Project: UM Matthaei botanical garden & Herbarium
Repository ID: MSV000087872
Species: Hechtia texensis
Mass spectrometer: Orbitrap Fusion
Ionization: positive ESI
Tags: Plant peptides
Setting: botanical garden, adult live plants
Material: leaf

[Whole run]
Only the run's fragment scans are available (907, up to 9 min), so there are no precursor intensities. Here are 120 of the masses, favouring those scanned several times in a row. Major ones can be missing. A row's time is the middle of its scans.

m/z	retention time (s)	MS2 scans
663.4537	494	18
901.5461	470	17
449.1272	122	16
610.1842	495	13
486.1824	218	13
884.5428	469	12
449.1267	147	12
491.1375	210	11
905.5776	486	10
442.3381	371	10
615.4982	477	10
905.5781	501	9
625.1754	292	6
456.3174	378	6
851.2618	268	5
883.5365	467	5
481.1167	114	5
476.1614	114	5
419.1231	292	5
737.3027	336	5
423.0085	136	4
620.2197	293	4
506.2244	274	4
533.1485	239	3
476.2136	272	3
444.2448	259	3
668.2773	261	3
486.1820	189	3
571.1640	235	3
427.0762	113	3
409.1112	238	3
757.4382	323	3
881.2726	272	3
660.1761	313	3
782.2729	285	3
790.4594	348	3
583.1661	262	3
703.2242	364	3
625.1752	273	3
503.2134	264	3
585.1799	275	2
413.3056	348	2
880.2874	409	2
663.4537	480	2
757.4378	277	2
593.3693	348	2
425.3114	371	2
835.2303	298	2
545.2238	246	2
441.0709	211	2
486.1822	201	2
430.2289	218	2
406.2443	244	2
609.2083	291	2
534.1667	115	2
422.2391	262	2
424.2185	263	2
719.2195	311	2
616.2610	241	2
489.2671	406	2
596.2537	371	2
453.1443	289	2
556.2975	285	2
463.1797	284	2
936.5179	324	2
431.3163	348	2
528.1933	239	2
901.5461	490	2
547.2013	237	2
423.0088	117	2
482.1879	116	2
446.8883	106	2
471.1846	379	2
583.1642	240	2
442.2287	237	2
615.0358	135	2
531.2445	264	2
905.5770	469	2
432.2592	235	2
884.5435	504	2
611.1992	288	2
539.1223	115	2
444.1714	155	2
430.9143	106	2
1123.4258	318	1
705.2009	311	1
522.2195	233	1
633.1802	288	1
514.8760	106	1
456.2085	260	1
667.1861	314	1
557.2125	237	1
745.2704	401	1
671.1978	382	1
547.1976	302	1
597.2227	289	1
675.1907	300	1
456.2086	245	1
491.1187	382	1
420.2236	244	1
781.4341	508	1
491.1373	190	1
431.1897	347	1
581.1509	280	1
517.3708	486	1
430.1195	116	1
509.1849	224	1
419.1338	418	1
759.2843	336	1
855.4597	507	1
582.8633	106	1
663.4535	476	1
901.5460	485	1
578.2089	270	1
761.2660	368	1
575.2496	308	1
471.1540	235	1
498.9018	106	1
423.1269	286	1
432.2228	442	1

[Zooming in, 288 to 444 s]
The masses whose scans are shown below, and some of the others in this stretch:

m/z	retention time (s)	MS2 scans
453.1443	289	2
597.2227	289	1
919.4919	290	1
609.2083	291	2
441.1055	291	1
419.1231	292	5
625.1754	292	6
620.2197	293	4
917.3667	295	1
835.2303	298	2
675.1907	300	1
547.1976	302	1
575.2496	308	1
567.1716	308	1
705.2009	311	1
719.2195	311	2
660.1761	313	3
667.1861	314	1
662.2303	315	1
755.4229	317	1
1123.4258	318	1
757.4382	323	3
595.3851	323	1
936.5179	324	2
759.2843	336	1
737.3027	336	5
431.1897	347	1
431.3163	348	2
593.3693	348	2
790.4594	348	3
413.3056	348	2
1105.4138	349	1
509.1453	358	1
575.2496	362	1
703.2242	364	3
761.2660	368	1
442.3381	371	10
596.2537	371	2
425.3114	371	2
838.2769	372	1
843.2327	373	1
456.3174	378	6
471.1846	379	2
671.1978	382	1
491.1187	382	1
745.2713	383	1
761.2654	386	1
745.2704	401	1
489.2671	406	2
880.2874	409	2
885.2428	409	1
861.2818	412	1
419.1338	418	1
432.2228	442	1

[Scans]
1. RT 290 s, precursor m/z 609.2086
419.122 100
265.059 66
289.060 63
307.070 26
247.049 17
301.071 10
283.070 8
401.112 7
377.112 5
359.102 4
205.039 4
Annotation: Best ion formula, uncertain: C29H35O14+. What was isolated is the M+2 isotope of that ion.

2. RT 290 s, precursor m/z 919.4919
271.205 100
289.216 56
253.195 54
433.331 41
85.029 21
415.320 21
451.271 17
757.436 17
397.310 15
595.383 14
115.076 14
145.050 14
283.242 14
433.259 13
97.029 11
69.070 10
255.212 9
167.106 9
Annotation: Composition C45H75O19+; not identified further.
Fragment ions:
  m/z 757.436 C39H65O14+ (C6H10O5 lost)
  m/z 595.383 C33H55O9+
  m/z 451.271 C25H39O7+
  m/z 433.331 C27H45O4+
  m/z 433.259 C25H37O6+
  m/z 415.320 C27H43O3+
  m/z 397.310 C27H41O2+
  m/z 289.216 C19H29O2+
  m/z 283.242 C21H31+
  m/z 271.205 C19H27O+
  m/z 255.212 C19H27+
  m/z 253.195 C19H25+
  m/z 167.106 C10H15O2+
  m/z 145.050 C6H9O4+
  m/z 115.076 C6H11O2+
  m/z 97.029 C5H5O2+
  m/z 85.029 C4H5O2+
  m/z 69.070 C5H9+
Candidates for C45H74O19 [M+H]+, with the chance of each:
  0.04 CC(CCC1(O)OC2CC3C4CC=C5CC(OC6OC(CO)C(OC7OC(CO)C(O)C(O)C7O)C(O)C6O)CCC5(C)C4CCC3(C)C2C1C)COC1OC(CO)C(O)C(O)C1O
  0.04 Melongoside O, CC(CCC1(O)OC2CC3C4CC=C5CC(OC6OC(CO)C(O)C(OC7OC(CO)C(O)C(O)C7O)C6O)CCC5(C)C4CCC3(C)C2C1C)COC1OC(CO)C(O)C(O)C1O
  0.03 CC(CCC1(O)OC2CC3C4CC=C5CC(OC6OC(CO)C(O)C(O)C6OC6OC(CO)C(O)C(O)C6O)CCC5(C)C4CCC3(C)C2C1C)COC1OC(CO)C(O)C(O)C1O
  0.89 not listed

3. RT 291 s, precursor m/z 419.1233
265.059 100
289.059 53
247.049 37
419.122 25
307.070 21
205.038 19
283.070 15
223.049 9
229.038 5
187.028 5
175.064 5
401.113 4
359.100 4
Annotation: Likely metal adduct ion.

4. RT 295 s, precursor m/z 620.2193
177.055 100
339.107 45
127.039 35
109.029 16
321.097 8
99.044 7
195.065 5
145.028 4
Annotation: C26H38NO16+; most likely C26H34O16 as [M+NH4]+. No structure assigned.
Fragment ions:
  m/z 339.107 C16H19O8+
  m/z 321.097 C16H17O7+
  m/z 195.065 C10H11O4+
  m/z 177.055 C10H9O3+
  m/z 145.028 C9H5O2+
  m/z 127.039 C6H7O3+
  m/z 109.029 C6H5O2+
  m/z 99.044 C5H7O2+

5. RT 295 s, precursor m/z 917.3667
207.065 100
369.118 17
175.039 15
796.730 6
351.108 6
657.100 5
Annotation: C42H61O22+; most likely C21H30O11 as [2M+H]+. No structure assigned. This ion alone may not settle the call.
Fragment ions:
  m/z 369.118 C17H21O9+
  m/z 351.108 C17H19O8+
  m/z 207.065 C11H11O4+
  m/z 175.039 C10H7O3+

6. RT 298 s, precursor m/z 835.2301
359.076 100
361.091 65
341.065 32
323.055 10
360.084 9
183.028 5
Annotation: Best ion formula, uncertain: C38H43O21+. This ion alone may not settle the call.
Fragment ions:
  m/z 361.091 C18H17O8+
  m/z 359.076 C18H15O8+
  m/z 341.065 C18H13O7+
  m/z 323.055 C18H11O6+
  m/z 183.028 C8H7O5+

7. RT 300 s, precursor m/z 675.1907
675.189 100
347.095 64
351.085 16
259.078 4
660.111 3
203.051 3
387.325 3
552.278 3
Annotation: Composition C30H36NaO16+; not identified further.
Fragment ions:
  m/z 675.189 C30H36NaO16+ (precursor)
  m/z 351.085 C18H16NaO6+
  m/z 347.095 C12H20NaO10+
  m/z 259.078 C9H16NaO7+

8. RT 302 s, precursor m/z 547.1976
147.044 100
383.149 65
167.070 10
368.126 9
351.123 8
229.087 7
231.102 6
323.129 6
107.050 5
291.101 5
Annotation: C31H31O9+; most likely C31H30O9 as [M+H]+. No structure assigned.
Fragment ions:
  m/z 383.149 C22H23O6+ (C9H8O3 lost)
  m/z 351.123 C21H19O5+ (C10H12O4 lost)
  m/z 323.129 C20H19O4+
  m/z 291.101 C19H15O3+
  m/z 231.102 C14H15O3+
  m/z 229.087 C14H13O3+
  m/z 167.070 C9H11O3+
  m/z 147.044 C9H7O2+
  m/z 107.050 C7H7O+

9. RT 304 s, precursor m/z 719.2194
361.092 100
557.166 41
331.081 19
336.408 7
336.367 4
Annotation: Composition C34H39O17+; not identified further.
Fragment ions:
  m/z 557.166 C28H29O12+ (C6H10O5 lost)
  m/z 361.092 C18H17O8+
  m/z 331.081 C17H15O7+

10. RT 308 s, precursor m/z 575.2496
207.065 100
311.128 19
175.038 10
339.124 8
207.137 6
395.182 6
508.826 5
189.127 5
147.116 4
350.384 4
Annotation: Best ion formula, uncertain: C30H39O11+.
Fragment ions:
  m/z 339.124 C20H19O5+
  m/z 311.128 C19H19O4+
  m/z 207.137 C13H19O2+
  m/z 207.065 C11H11O4+
  m/z 189.127 C13H17O+
  m/z 175.038 C10H7O3+
  m/z 147.116 C11H15+

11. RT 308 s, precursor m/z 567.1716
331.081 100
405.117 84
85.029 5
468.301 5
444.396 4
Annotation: C26H31O14+; most likely C26H30O14 as [M+H]+. No structure assigned.
Fragment ions:
  m/z 405.117 C20H21O9+ (C6H10O5 lost)
  m/z 331.081 C17H15O7+
  m/z 85.029 C4H5O2+

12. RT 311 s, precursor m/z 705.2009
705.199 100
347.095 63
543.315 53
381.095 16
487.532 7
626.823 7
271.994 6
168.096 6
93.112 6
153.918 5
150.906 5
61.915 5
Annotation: Best ion formula, uncertain: C31H38NaO17+.
Fragment ions:
  m/z 705.199 C31H38NaO17+ (precursor)
  m/z 381.095 C19H18NaO7+
  m/z 347.095 C12H20NaO10+

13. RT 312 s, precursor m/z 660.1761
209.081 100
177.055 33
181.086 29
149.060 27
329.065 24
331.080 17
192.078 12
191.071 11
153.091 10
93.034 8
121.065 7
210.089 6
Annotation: Tentative formulas, best first: C27H34NO18+, score 0.86. If right, neutral C27H30O18, [M+NH4]+. If C27H34NO18+: assigned product ions: 331.080 C17H15O7+, 329.065 C17H13O7+, 209.081 C11H13O4+, 191.071 C11H11O3+, 181.086 C10H13O3+, 177.055 C10H9O3+, 153.091 C9H13O2+, 149.060 C9H9O2+, 121.065 C8H9O+, 93.034 C6H5O+.

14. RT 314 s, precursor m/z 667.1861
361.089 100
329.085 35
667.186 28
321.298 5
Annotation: Best ion formula, uncertain: C28H36NaO17+.
Fragment ions:
  m/z 667.186 C28H36NaO17+ (precursor)
  m/z 361.089 C16H18NaO8+
  m/z 329.085 C12H18NaO9+

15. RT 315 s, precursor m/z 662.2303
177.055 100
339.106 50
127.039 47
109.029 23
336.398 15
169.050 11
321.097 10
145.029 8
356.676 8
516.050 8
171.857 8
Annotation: Tentatively COc1cc(C=CC(=O)OC2C(O)C(CO)OC2(COC(C)=O)OC2OC(COC(C)=O)C(O)C(O)C2OC(C)=O)ccc1O or a related isomer (C28H36O17, [M+NH4]+).
Fragment ions:
  m/z 339.106 C16H19O8+
  m/z 321.097 C16H17O7+
  m/z 177.055 C10H9O3+
  m/z 169.050 C8H9O4+
  m/z 145.029 C9H5O2+
  m/z 127.039 C6H7O3+
  m/z 109.029 C6H5O2+

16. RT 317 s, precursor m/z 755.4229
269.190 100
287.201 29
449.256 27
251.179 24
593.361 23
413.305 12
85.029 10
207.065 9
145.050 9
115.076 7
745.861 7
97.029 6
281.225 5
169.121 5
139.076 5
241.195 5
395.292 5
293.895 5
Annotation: Composition C39H63O14+; not identified further. Likely class: Steroids and steroid derivatives.
Fragment ions:
  m/z 449.256 C25H37O7+
  m/z 413.305 C27H41O3+
  m/z 287.201 C19H27O2+
  m/z 281.225 C21H29+
  m/z 269.190 C19H25O+
  m/z 251.179 C19H23+
  m/z 241.195 C18H25+
  m/z 207.065 C11H11O4+
  m/z 145.050 C6H9O4+
  m/z 139.076 C8H11O2+
  m/z 115.076 C6H11O2+
  m/z 97.029 C5H5O2+
  m/z 85.029 C4H5O2+

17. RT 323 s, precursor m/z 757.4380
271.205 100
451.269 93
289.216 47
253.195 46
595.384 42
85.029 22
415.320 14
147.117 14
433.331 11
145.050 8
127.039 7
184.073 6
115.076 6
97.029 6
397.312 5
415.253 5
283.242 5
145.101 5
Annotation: C39H65O14+; most likely C39H64O14 as [M+H]+. No structure assigned.
Fragment ions:
  m/z 595.384 C33H55O9+ (C6H10O5 lost)
  m/z 451.269 C25H39O7+
  m/z 433.331 C27H45O4+
  m/z 415.320 C27H43O3+
  m/z 415.253 C18H39O10+
  m/z 397.312 C27H41O2+
  m/z 289.216 C19H29O2+
  m/z 283.242 C21H31+
  m/z 271.205 C19H27O+
  m/z 253.195 C19H25+
  m/z 147.117 C11H15+
  m/z 145.101 C11H13+
  m/z 145.050 C6H9O4+
  m/z 127.039 C6H7O3+
  m/z 115.076 C6H11O2+
  m/z 97.029 C5H5O2+
  m/z 85.029 C4H5O2+

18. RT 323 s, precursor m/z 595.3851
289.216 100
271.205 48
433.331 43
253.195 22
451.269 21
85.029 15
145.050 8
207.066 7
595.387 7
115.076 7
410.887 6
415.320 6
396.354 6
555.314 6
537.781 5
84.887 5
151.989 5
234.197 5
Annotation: C33H55O9+; most likely C33H54O9 as [M+H]+. No structure assigned.
Fragment ions:
  m/z 595.387 C33H55O9+ (precursor)
  m/z 451.269 C25H39O7+ (C8H16O2 lost)
  m/z 433.331 C27H45O4+ (C6H10O5 lost)
  m/z 415.320 C27H43O3+ (C6H12O6 lost)
  m/z 289.216 C19H29O2+
  m/z 271.205 C19H27O+
  m/z 253.195 C19H25+
  m/z 207.066 C11H11O4+
  m/z 145.050 C6H9O4+
  m/z 115.076 C6H11O2+
  m/z 85.029 C4H5O2+

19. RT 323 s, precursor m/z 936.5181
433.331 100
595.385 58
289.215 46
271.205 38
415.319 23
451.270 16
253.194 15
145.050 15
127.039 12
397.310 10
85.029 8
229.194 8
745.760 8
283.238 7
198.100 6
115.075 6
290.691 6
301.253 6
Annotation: Tentatively CC1CCC2(OC1)OC1CC3C4CCC5CC(OC6OC(CO)C(OC7OC(CO)C(O)C(O)C7OC7OC(CO)C(O)C(O)C7O)C(O)C6O)C(O)CC5(C)C4CCC3(C)C1C2C or a related isomer (C45H74O19, [M+NH4]+).
Fragment ions:
  m/z 595.385 C33H55O9+
  m/z 451.270 C25H39O7+
  m/z 433.331 C27H45O4+
  m/z 415.319 C27H43O3+
  m/z 397.310 C27H41O2+
  m/z 301.253 C21H33O+
  m/z 289.215 C19H29O2+
  m/z 271.205 C19H27O+
  m/z 253.194 C19H25+
  m/z 229.194 C17H25+
  m/z 145.050 C6H9O4+
  m/z 127.039 C6H7O3+
  m/z 115.075 C6H11O2+
  m/z 85.029 C4H5O2+

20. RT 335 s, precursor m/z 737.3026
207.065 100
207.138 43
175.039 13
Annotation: Composition C36H49O16+; not identified further.
Fragment ions:
  m/z 207.138 C13H19O2+
  m/z 207.065 C11H11O4+
  m/z 175.039 C10H7O3+

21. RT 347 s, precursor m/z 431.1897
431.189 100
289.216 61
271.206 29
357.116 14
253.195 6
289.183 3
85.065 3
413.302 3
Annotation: By mass alone: 85.065 C5H9O+. Tentative formulas, best first: C24H31O5S+, score 0.34.

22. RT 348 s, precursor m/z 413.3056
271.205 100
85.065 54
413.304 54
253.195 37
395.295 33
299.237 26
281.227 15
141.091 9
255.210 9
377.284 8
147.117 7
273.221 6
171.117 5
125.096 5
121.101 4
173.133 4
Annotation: Composition C27H41O3+; not identified further.
Fragment ions:
  m/z 413.304 C27H41O3+ (precursor)
  m/z 395.295 C27H39O2+ (H2O lost)
  m/z 377.284 C27H37O+ (2 H2O lost)
  m/z 299.237 C21H31O+ (C6H10O2 lost)
  m/z 281.227 C21H29+ (C6H12O3 lost)
  m/z 273.221 C19H29O+ (C8H12O2 lost)
  m/z 271.205 C19H27O+ (C8H14O2 lost)
  m/z 255.210 C19H27+ (C8H14O3 lost)
  m/z 253.195 C19H25+ (C8H16O3 lost)
  m/z 173.133 C13H17+
  m/z 171.117 C13H15+
  m/z 147.117 C11H15+
  m/z 141.091 C8H13O2+
  m/z 125.096 C8H13O+
  m/z 121.101 C9H13+
  m/z 85.065 C5H9O+

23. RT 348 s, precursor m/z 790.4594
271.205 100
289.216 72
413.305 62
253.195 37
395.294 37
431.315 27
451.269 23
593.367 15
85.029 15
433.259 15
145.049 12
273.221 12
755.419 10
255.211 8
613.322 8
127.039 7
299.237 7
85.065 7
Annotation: C39H68NO15+; most likely C39H64O15 as [M+NH4]+. No structure assigned.
Fragment ions:
  m/z 755.419 C39H63O14+ (H2O + NH3 lost)
  m/z 613.322 C31H49O12+ (C8H19NO3 lost)
  m/z 593.367 C33H53O9+ (C6H15NO6 lost)
  m/z 451.269 C25H39O7+
  m/z 433.259 C25H37O6+
  m/z 431.315 C27H43O4+
  m/z 413.305 C27H41O3+
  m/z 395.294 C27H39O2+
  m/z 299.237 C21H31O+
  m/z 289.216 C19H29O2+
  m/z 273.221 C19H29O+
  m/z 271.205 C19H27O+
  m/z 255.211 C19H27+
  m/z 253.195 C19H25+
  m/z 145.049 C6H9O4+
  m/z 127.039 C6H7O3+
  m/z 85.065 C5H9O+
  m/z 85.029 C4H5O2+

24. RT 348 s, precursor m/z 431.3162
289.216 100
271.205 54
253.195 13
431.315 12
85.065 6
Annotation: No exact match. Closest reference: Chlorogenin, CC1CCC2(OC1)OC1CC3C4CC(O)C5CC(O)CCC5(C)C4CCC3(C)C1C2C ([M+H]+ 433.3312), shifted by -2.0157 (-H2). That gives C27H42O4 ([M+H]+). Reads as two fewer hydrogens (one more ring or double bond). Treat the relationship as a lead only.
Fragment ions:
  m/z 431.315 C27H43O4+ (precursor)
  m/z 289.216 C19H29O2+ (C8H14O2 lost)
  m/z 271.205 C19H27O+ (C8H16O3 lost)
  m/z 253.195 C19H25+ (C8H18O4 lost)

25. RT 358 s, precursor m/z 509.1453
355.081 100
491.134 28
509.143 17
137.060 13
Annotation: Composition C27H25O10+; not identified further.
Fragment ions:
  m/z 509.143 C27H25O10+ (precursor)
  m/z 491.134 C27H23O9+ (H2O lost)
  m/z 355.081 C19H15O7+ (C8H10O3 lost)
  m/z 137.060 C8H9O2+

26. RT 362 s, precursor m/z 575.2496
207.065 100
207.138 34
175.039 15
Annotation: Best ion formula, uncertain: C30H39O11+.
Fragment ions:
  m/z 207.138 C13H19O2+
  m/z 207.065 C11H11O4+
  m/z 175.039 C10H7O3+

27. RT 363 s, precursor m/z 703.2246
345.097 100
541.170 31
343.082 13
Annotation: C34H39O16+; most likely C34H38O16 as [M+H]+. No structure assigned.
Fragment ions:
  m/z 541.170 C28H29O11+ (C6H10O5 lost)
  m/z 345.097 C18H17O7+
  m/z 343.082 C18H15O7+

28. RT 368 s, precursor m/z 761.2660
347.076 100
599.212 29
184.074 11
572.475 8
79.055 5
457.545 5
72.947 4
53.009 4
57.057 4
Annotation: Mass differences fit C6H10O5 to 599.212. By mass alone: 79.055 C6H7+.

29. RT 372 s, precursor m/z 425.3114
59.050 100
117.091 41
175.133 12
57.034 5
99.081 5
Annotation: Neutral formula C21H44O8 ([M+H]+); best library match PPG (7), SMILES CC(O)COC(C)COC(C)COC(C)COC(C)COC(C)COC(C)CO.
Fragment ions:
  m/z 175.133 C9H19O3+
  m/z 117.091 C6H13O2+
  m/z 99.081 C6H11O+
  m/z 59.050 C3H7O+
  m/z 57.034 C3H5O+

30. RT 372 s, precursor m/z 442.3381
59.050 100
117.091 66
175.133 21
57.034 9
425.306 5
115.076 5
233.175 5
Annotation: Appears at about the same time as scan 29, and the two masses fit one molecule, C21H44O8, as [M+H]+ there and [M+NH4]+ here. [M+NH4]+ of C21H44O8, probably PPG (7), CC(O)COC(C)COC(C)COC(C)COC(C)COC(C)COC(C)CO.
Fragment ions:
  m/z 233.175 C12H25O4+
  m/z 175.133 C9H19O3+
  m/z 117.091 C6H13O2+
  m/z 115.076 C6H11O2+
  m/z 59.050 C3H7O+
  m/z 57.034 C3H5O+
Candidates for C21H44O8 [M+NH4]+, with the chance of each:
  0.86 PPG (7), CC(O)COC(C)COC(C)COC(C)COC(C)COC(C)COC(C)CO
  0.03 CC(O)COCC(C)OCC(C)OCC(C)OCC(C)OCC(C)OCC(C)O
  0.11 not listed

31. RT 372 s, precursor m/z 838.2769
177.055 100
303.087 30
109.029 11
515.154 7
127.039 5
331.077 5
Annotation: [M+NH4]+ of C38H44O20: Smiglaside C (Not validated), COc1cc(C=CC(=O)OCC2OC(CO)(OC3OC(COC(C)=O)C(OC(C)=O)C(O)C3OC(C)=O)C(OC(=O)C=Cc3ccc(O)c(OC)c3)C2O)ccc1O, or an isomer much like it.
Fragment ions:
  m/z 515.154 C26H27O11+
  m/z 303.087 C16H15O6+
  m/z 177.055 C10H9O3+
  m/z 127.039 C6H7O3+
  m/z 109.029 C6H5O2+
Candidates for C38H44O20 [M+NH4]+, with the chance of each:
  0.35 Smiglaside C (Not validated), COc1cc(C=CC(=O)OCC2OC(CO)(OC3OC(COC(C)=O)C(OC(C)=O)C(O)C3OC(C)=O)C(OC(=O)C=Cc3ccc(O)c(OC)c3)C2O)ccc1O
  0.03 COc1cc(C=CC(=O)OCC2OC(COC(C)=O)(OC3OC(COC(C)=O)C(O)C(O)C3O)C(OC(=O)C=Cc3ccc(O)c(OC)c3)C2OC(C)=O)ccc1O
  0.62 not listed

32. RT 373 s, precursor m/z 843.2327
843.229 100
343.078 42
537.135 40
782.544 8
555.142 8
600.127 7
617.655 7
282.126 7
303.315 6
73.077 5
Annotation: Elutes with scan 31, and together they fit one molecule, C38H44O20, as [M+NH4]+ there and [M+Na]+ here. The ion is then C38H44NaO20+.
Fragment ions:
  m/z 843.229 C38H44NaO20+ (precursor)
  m/z 555.142 C17H31O20+
  m/z 537.135 C26H26NaO11+
  m/z 343.078 C16H16NaO7+
  m/z 282.126 C18H18O3+•
Candidates for C38H44O20 [M+Na]+, with the chance of each:
  0.23 Smiglaside C (Not validated), COc1cc(C=CC(=O)OCC2OC(CO)(OC3OC(COC(C)=O)C(OC(C)=O)C(O)C3OC(C)=O)C(OC(=O)C=Cc3ccc(O)c(OC)c3)C2O)ccc1O
  0.03 COc1cc(C=CC(=O)OCC2OC(CO)(OC3OC(COC(C)=O)C(O)C(OC(C)=O)C3OC(C)=O)C(OC(=O)C=Cc3ccc(O)c(OC)c3)C2O)ccc1O (in silico)
  0.74 not listed

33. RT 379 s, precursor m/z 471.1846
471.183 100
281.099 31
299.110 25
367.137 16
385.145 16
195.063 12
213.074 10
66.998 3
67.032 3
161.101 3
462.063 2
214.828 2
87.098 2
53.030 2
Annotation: [M+Na]+ of C20H32O11, probably CC(O)CC(=O)OC(C)CC(=O)OC(C)CC(=O)OC(C)CC(=O)OC(C)CC(=O)O.
Fragment ions:
  m/z 471.183 C20H32NaO11+ (precursor)
  m/z 385.145 C16H26NaO9+ (C4H6O2 lost)
  m/z 367.137 C16H24NaO8+ (C4H8O3 lost)
  m/z 299.110 C12H20NaO7+ (C8H12O4 lost)
  m/z 281.099 C12H18NaO6+ (C8H14O5 lost)
  m/z 213.074 C8H14NaO5+
  m/z 195.063 C8H12NaO4+
Candidates for C20H32O11 [M+Na]+, with the chance of each:
  0.77 CC(O)CC(=O)OC(C)CC(=O)OC(C)CC(=O)OC(C)CC(=O)OC(C)CC(=O)O
  0.23 not listed

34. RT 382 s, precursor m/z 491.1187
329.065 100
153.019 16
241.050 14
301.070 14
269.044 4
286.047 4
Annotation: C23H23O12+; most likely C23H22O12 as [M+H]+. No structure assigned.
Fragment ions:
  m/z 329.065 C17H13O7+ (C6H10O5 lost)
  m/z 301.070 C16H13O6+ (C7H10O6 lost)
  m/z 269.044 C15H9O5+
  m/z 241.050 C14H9O4+
  m/z 153.019 C7H5O4+

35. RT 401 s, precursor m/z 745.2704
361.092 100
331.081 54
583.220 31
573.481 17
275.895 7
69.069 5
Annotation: Mass differences fit C6H10O5 to 583.220. Tentative formulas, best first: C37H45O16+, score 0.69. If right, neutral C37H44O16, [M+H]+. If C37H45O16+: assigned ions: 583.220 C31H35O11+, 361.092 C18H17O8+, 331.081 C17H15O7+.

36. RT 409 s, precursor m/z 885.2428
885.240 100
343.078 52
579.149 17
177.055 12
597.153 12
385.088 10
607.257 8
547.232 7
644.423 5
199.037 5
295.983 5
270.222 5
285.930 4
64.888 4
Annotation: [M+Na]+ of C40H46O21: COc1cc(C=CC(=O)OCC2OC(COC(C)=O)(OC3OC(COC(C)=O)C(OC(C)=O)C(O)C3OC(C)=O)C(OC(=O)C=Cc3ccc(O)c(OC)c3)C2O)ccc1O, or an isomer much like it. Likely class: Carboxylic acids and derivatives.
Fragment ions:
  m/z 885.240 C40H46NaO21+ (precursor)
  m/z 597.153 C19H33O21+
  m/z 343.078 C16H16NaO7+
  m/z 199.037 C10H8NaO3+
  m/z 177.055 C10H9O3+
Candidates for C40H46O21 [M+Na]+, with the chance of each:
  0.17 COc1cc(C=CC(=O)OCC2OC(COC(C)=O)(OC3OC(COC(C)=O)C(OC(C)=O)C(O)C3OC(C)=O)C(OC(=O)C=Cc3ccc(O)c(OC)c3)C2O)ccc1O
  0.10 COc1cc(C=CC(=O)OCC2OC(COC(C)=O)(OC3OC(COC(C)=O)C(O)C(OC(C)=O)C3OC(C)=O)C(OC(=O)C=Cc3ccc(O)c(OC)c3)C2O)ccc1O
  0.06 COc1cc(C=CC(=O)OCC2OC(COC(C)=O)(OC3OC(COC(C)=O)C(OC(C)=O)C(OC(C)=O)C3O)C(OC(=O)C=Cc3ccc(O)c(OC)c3)C2O)ccc1O
  0.04 COc1cc(C=CC(=O)OCC2OC(CO)(OC3OC(COC(C)=O)C(OC(C)=O)C(O)C3OC(C)=O)C(OC(=O)C=Cc3ccc(OC(C)=O)c(OC)c3)C2O)ccc1O (in silico)
  0.63 not listed

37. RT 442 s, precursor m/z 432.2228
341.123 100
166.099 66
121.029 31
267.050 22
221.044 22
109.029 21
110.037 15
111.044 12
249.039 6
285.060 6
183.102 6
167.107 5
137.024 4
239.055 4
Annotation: By mass alone: 111.044 C6H7O2+, 109.029 C6H5O2+.

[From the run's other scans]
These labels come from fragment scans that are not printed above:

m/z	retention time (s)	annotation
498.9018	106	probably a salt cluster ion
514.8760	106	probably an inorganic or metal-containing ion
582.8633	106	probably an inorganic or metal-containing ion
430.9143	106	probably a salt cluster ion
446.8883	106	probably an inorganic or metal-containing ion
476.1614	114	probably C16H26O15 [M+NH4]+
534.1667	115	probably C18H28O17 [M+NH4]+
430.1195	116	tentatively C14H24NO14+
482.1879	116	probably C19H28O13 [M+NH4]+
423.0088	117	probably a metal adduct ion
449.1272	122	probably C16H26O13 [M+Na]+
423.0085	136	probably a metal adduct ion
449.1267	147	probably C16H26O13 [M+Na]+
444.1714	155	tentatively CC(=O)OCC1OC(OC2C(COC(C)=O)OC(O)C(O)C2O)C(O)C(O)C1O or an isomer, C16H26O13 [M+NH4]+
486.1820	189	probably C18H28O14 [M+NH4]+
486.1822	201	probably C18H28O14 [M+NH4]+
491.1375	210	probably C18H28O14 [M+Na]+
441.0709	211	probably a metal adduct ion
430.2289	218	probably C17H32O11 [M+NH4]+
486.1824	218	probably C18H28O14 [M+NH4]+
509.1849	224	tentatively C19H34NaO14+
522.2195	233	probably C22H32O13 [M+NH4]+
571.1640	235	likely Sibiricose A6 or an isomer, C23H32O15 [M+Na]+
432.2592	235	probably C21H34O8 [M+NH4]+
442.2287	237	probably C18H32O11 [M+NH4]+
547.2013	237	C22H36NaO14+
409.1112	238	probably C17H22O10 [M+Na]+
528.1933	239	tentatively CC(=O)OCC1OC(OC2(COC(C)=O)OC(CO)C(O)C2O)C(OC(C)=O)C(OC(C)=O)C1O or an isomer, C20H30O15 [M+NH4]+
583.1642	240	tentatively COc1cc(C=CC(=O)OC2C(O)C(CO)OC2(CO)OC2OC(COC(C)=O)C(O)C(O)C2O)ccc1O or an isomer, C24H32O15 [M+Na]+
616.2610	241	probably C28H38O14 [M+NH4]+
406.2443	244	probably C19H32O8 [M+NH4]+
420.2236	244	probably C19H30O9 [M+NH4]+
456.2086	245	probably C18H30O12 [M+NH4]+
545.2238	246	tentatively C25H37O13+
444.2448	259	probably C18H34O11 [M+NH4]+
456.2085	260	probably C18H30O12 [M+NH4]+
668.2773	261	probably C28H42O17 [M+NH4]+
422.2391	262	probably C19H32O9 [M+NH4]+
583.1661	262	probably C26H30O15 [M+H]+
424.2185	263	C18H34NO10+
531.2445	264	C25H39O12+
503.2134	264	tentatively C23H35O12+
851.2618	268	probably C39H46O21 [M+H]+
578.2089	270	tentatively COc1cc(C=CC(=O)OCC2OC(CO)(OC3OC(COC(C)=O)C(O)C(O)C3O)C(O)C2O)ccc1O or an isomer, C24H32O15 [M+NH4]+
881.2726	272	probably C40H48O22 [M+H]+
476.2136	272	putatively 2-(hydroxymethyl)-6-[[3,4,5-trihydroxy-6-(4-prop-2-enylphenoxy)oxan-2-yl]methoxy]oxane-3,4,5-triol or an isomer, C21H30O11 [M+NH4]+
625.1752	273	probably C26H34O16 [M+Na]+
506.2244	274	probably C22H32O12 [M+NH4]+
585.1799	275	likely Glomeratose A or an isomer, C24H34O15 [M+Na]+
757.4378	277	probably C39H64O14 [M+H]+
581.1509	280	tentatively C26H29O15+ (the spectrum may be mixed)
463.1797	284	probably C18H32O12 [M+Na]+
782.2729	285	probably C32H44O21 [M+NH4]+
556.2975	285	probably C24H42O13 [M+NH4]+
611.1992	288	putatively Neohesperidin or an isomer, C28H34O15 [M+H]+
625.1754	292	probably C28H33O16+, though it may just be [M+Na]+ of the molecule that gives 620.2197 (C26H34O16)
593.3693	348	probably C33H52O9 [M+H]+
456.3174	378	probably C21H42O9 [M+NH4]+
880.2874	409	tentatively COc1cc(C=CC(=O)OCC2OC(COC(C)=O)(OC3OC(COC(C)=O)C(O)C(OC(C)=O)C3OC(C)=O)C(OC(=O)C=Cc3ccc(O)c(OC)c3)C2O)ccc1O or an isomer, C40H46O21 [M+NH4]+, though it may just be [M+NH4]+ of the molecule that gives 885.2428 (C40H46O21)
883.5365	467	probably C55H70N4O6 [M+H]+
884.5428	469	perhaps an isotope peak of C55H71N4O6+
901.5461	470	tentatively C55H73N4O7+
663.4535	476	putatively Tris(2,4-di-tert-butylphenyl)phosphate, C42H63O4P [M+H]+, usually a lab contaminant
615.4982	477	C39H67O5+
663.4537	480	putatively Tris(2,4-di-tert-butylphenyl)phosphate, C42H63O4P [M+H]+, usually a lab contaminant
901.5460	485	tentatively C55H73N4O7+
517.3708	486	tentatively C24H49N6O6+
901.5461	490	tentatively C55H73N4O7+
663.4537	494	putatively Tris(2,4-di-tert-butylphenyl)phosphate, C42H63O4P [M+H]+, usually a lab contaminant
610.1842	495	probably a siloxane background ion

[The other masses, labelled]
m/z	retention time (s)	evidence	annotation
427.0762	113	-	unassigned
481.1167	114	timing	probably [M+Na]+ of the molecule that gives 476.1614 (C16H26O15)
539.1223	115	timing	probably [M+Na]+ of the molecule that gives 534.1667 (C18H28O17)
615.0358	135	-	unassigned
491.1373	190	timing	probably [M+Na]+ of the molecule that gives 486.1820 (C18H28O14)
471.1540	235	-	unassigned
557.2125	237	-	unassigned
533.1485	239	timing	probably [M+Na]+ of the molecule that gives 528.1933 (C20H30O15)
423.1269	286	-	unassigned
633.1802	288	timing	probably [M+Na]+ of the molecule that gives 611.1992 (putatively Neohesperidin or an isomer)
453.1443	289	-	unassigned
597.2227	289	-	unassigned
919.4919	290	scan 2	C45H75O19+
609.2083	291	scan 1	perhaps an isotope peak of C29H35O14+
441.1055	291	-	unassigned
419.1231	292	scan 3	probably a metal adduct ion
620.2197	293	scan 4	probably C26H34O16 [M+NH4]+
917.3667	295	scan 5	probably C21H30O11 [2M+H]+
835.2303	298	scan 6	tentatively C38H43O21+
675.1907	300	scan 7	C30H36NaO16+
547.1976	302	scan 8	probably C31H30O9 [M+H]+
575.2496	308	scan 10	tentatively C30H39O11+
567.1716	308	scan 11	probably C26H30O14 [M+H]+
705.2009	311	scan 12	tentatively C31H38NaO17+
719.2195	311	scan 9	C34H39O17+
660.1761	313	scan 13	unassigned
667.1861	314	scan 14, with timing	probably [M+Na]+ of the molecule that gives 662.2303 (C28H36O17)
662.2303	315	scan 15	tentatively COc1cc(C=CC(=O)OC2C(O)C(CO)OC2(COC(C)=O)OC2OC(COC(C)=O)C(O)C(O)C2OC(C)=O)ccc1O or an isomer, C28H36O17 [M+NH4]+
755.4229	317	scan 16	C39H63O14+
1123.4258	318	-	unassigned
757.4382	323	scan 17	probably C39H64O14 [M+H]+
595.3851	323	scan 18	probably C33H54O9 [M+H]+
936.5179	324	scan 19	tentatively CC1CCC2(OC1)OC1CC3C4CCC5CC(OC6OC(CO)C(OC7OC(CO)C(O)C(O)C7OC7OC(CO)C(O)C(O)C7O)C(O)C6O)C(O)CC5(C)C4CCC3(C)C1C2C or an isomer, C45H74O19 [M+NH4]+
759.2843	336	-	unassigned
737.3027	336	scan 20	C36H49O16+
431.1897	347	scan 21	unassigned
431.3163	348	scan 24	probably C27H42O4 [M+H]+
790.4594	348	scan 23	probably C39H64O15 [M+NH4]+
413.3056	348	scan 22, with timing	probably [M+H-H2O]+ of the molecule that gives 431.3163 (C27H42O4)
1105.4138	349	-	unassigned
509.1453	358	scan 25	C27H25O10+
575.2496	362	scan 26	tentatively C30H39O11+
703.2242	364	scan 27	probably C34H38O16 [M+H]+
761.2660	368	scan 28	unassigned
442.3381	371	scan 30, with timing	probably [M+NH4]+ of the molecule that gives 425.3114 (putatively PPG (7)), usually a lab contaminant
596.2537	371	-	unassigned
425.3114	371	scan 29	putatively PPG (7), C21H44O8 [M+H]+, usually a lab contaminant
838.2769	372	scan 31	Smiglaside C (Not validated) or an isomer, C38H44O20 [M+NH4]+
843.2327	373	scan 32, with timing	probably [M+Na]+ of the molecule that gives 838.2769 (Smiglaside C (Not validated) or an isomer)
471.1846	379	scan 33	likely CC(O)CC(=O)OC(C)CC(=O)OC(C)CC(=O)OC(C)CC(=O)OC(C)CC(=O)O, C20H32O11 [M+Na]+
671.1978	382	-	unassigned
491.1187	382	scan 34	probably C23H22O12 [M+H]+
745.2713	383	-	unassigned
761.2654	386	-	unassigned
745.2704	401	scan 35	unassigned
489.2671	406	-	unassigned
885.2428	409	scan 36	COc1cc(C=CC(=O)OCC2OC(COC(C)=O)(OC3OC(COC(C)=O)C(OC(C)=O)C(O)C3OC(C)=O)C(OC(=O)C=Cc3ccc(O)c(OC)c3)C2O)ccc1O or an isomer, C40H46O21 [M+Na]+
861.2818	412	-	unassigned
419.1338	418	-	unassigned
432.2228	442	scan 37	unassigned
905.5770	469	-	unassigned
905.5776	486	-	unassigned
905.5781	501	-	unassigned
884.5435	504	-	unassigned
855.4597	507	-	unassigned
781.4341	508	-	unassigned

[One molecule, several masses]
- At 114 s, 2 masses probably come from one molecule, C16H26O15: 476.1614 [M+NH4]+ and 481.1167 [M+Na]+.
- At 115 s, 2 masses probably come from one molecule, C18H28O17: 534.1667 [M+NH4]+ and 539.1223 [M+Na]+.
- At 189 s, 2 masses probably come from one molecule, C18H28O14: 486.1820 [M+NH4]+ and 491.1373 [M+Na]+.
- At 239 s, 2 masses probably come from one molecule, tentatively CC(=O)OCC1OC(OC2(COC(C)=O)OC(CO)C(O)C2O)C(OC(C)=O)C(OC(C)=O)C1O or an isomer (C20H30O15): 528.1933 [M+NH4]+ and 533.1485 [M+Na]+.
- At 288 s, 2 masses probably come from one molecule, putatively Neohesperidin or an isomer (C28H34O15): 611.1992 [M+H]+ and 633.1802 [M+Na]+.
- At 315 s, 2 masses probably come from one molecule, tentatively COc1cc(C=CC(=O)OC2C(O)C(CO)OC2(COC(C)=O)OC2OC(COC(C)=O)C(O)C(O)C2OC(C)=O)ccc1O or an isomer (C28H36O17): 662.2303 [M+NH4]+ and 667.1861 [M+Na]+.
- At 348 s, 2 masses probably come from one molecule, C27H42O4: 431.3163 [M+H]+ and 413.3056 [M+H-H2O]+.
- At 371 s, 2 masses probably come from one molecule, putatively PPG (7) (C21H44O8), usually a lab contaminant: 425.3114 [M+H]+ and 442.3381 [M+NH4]+.
- At 372 s, 2 masses probably come from one molecule, Smiglaside C (Not validated) or an isomer (C38H44O20): 838.2769 [M+NH4]+ and 843.2327 [M+Na]+.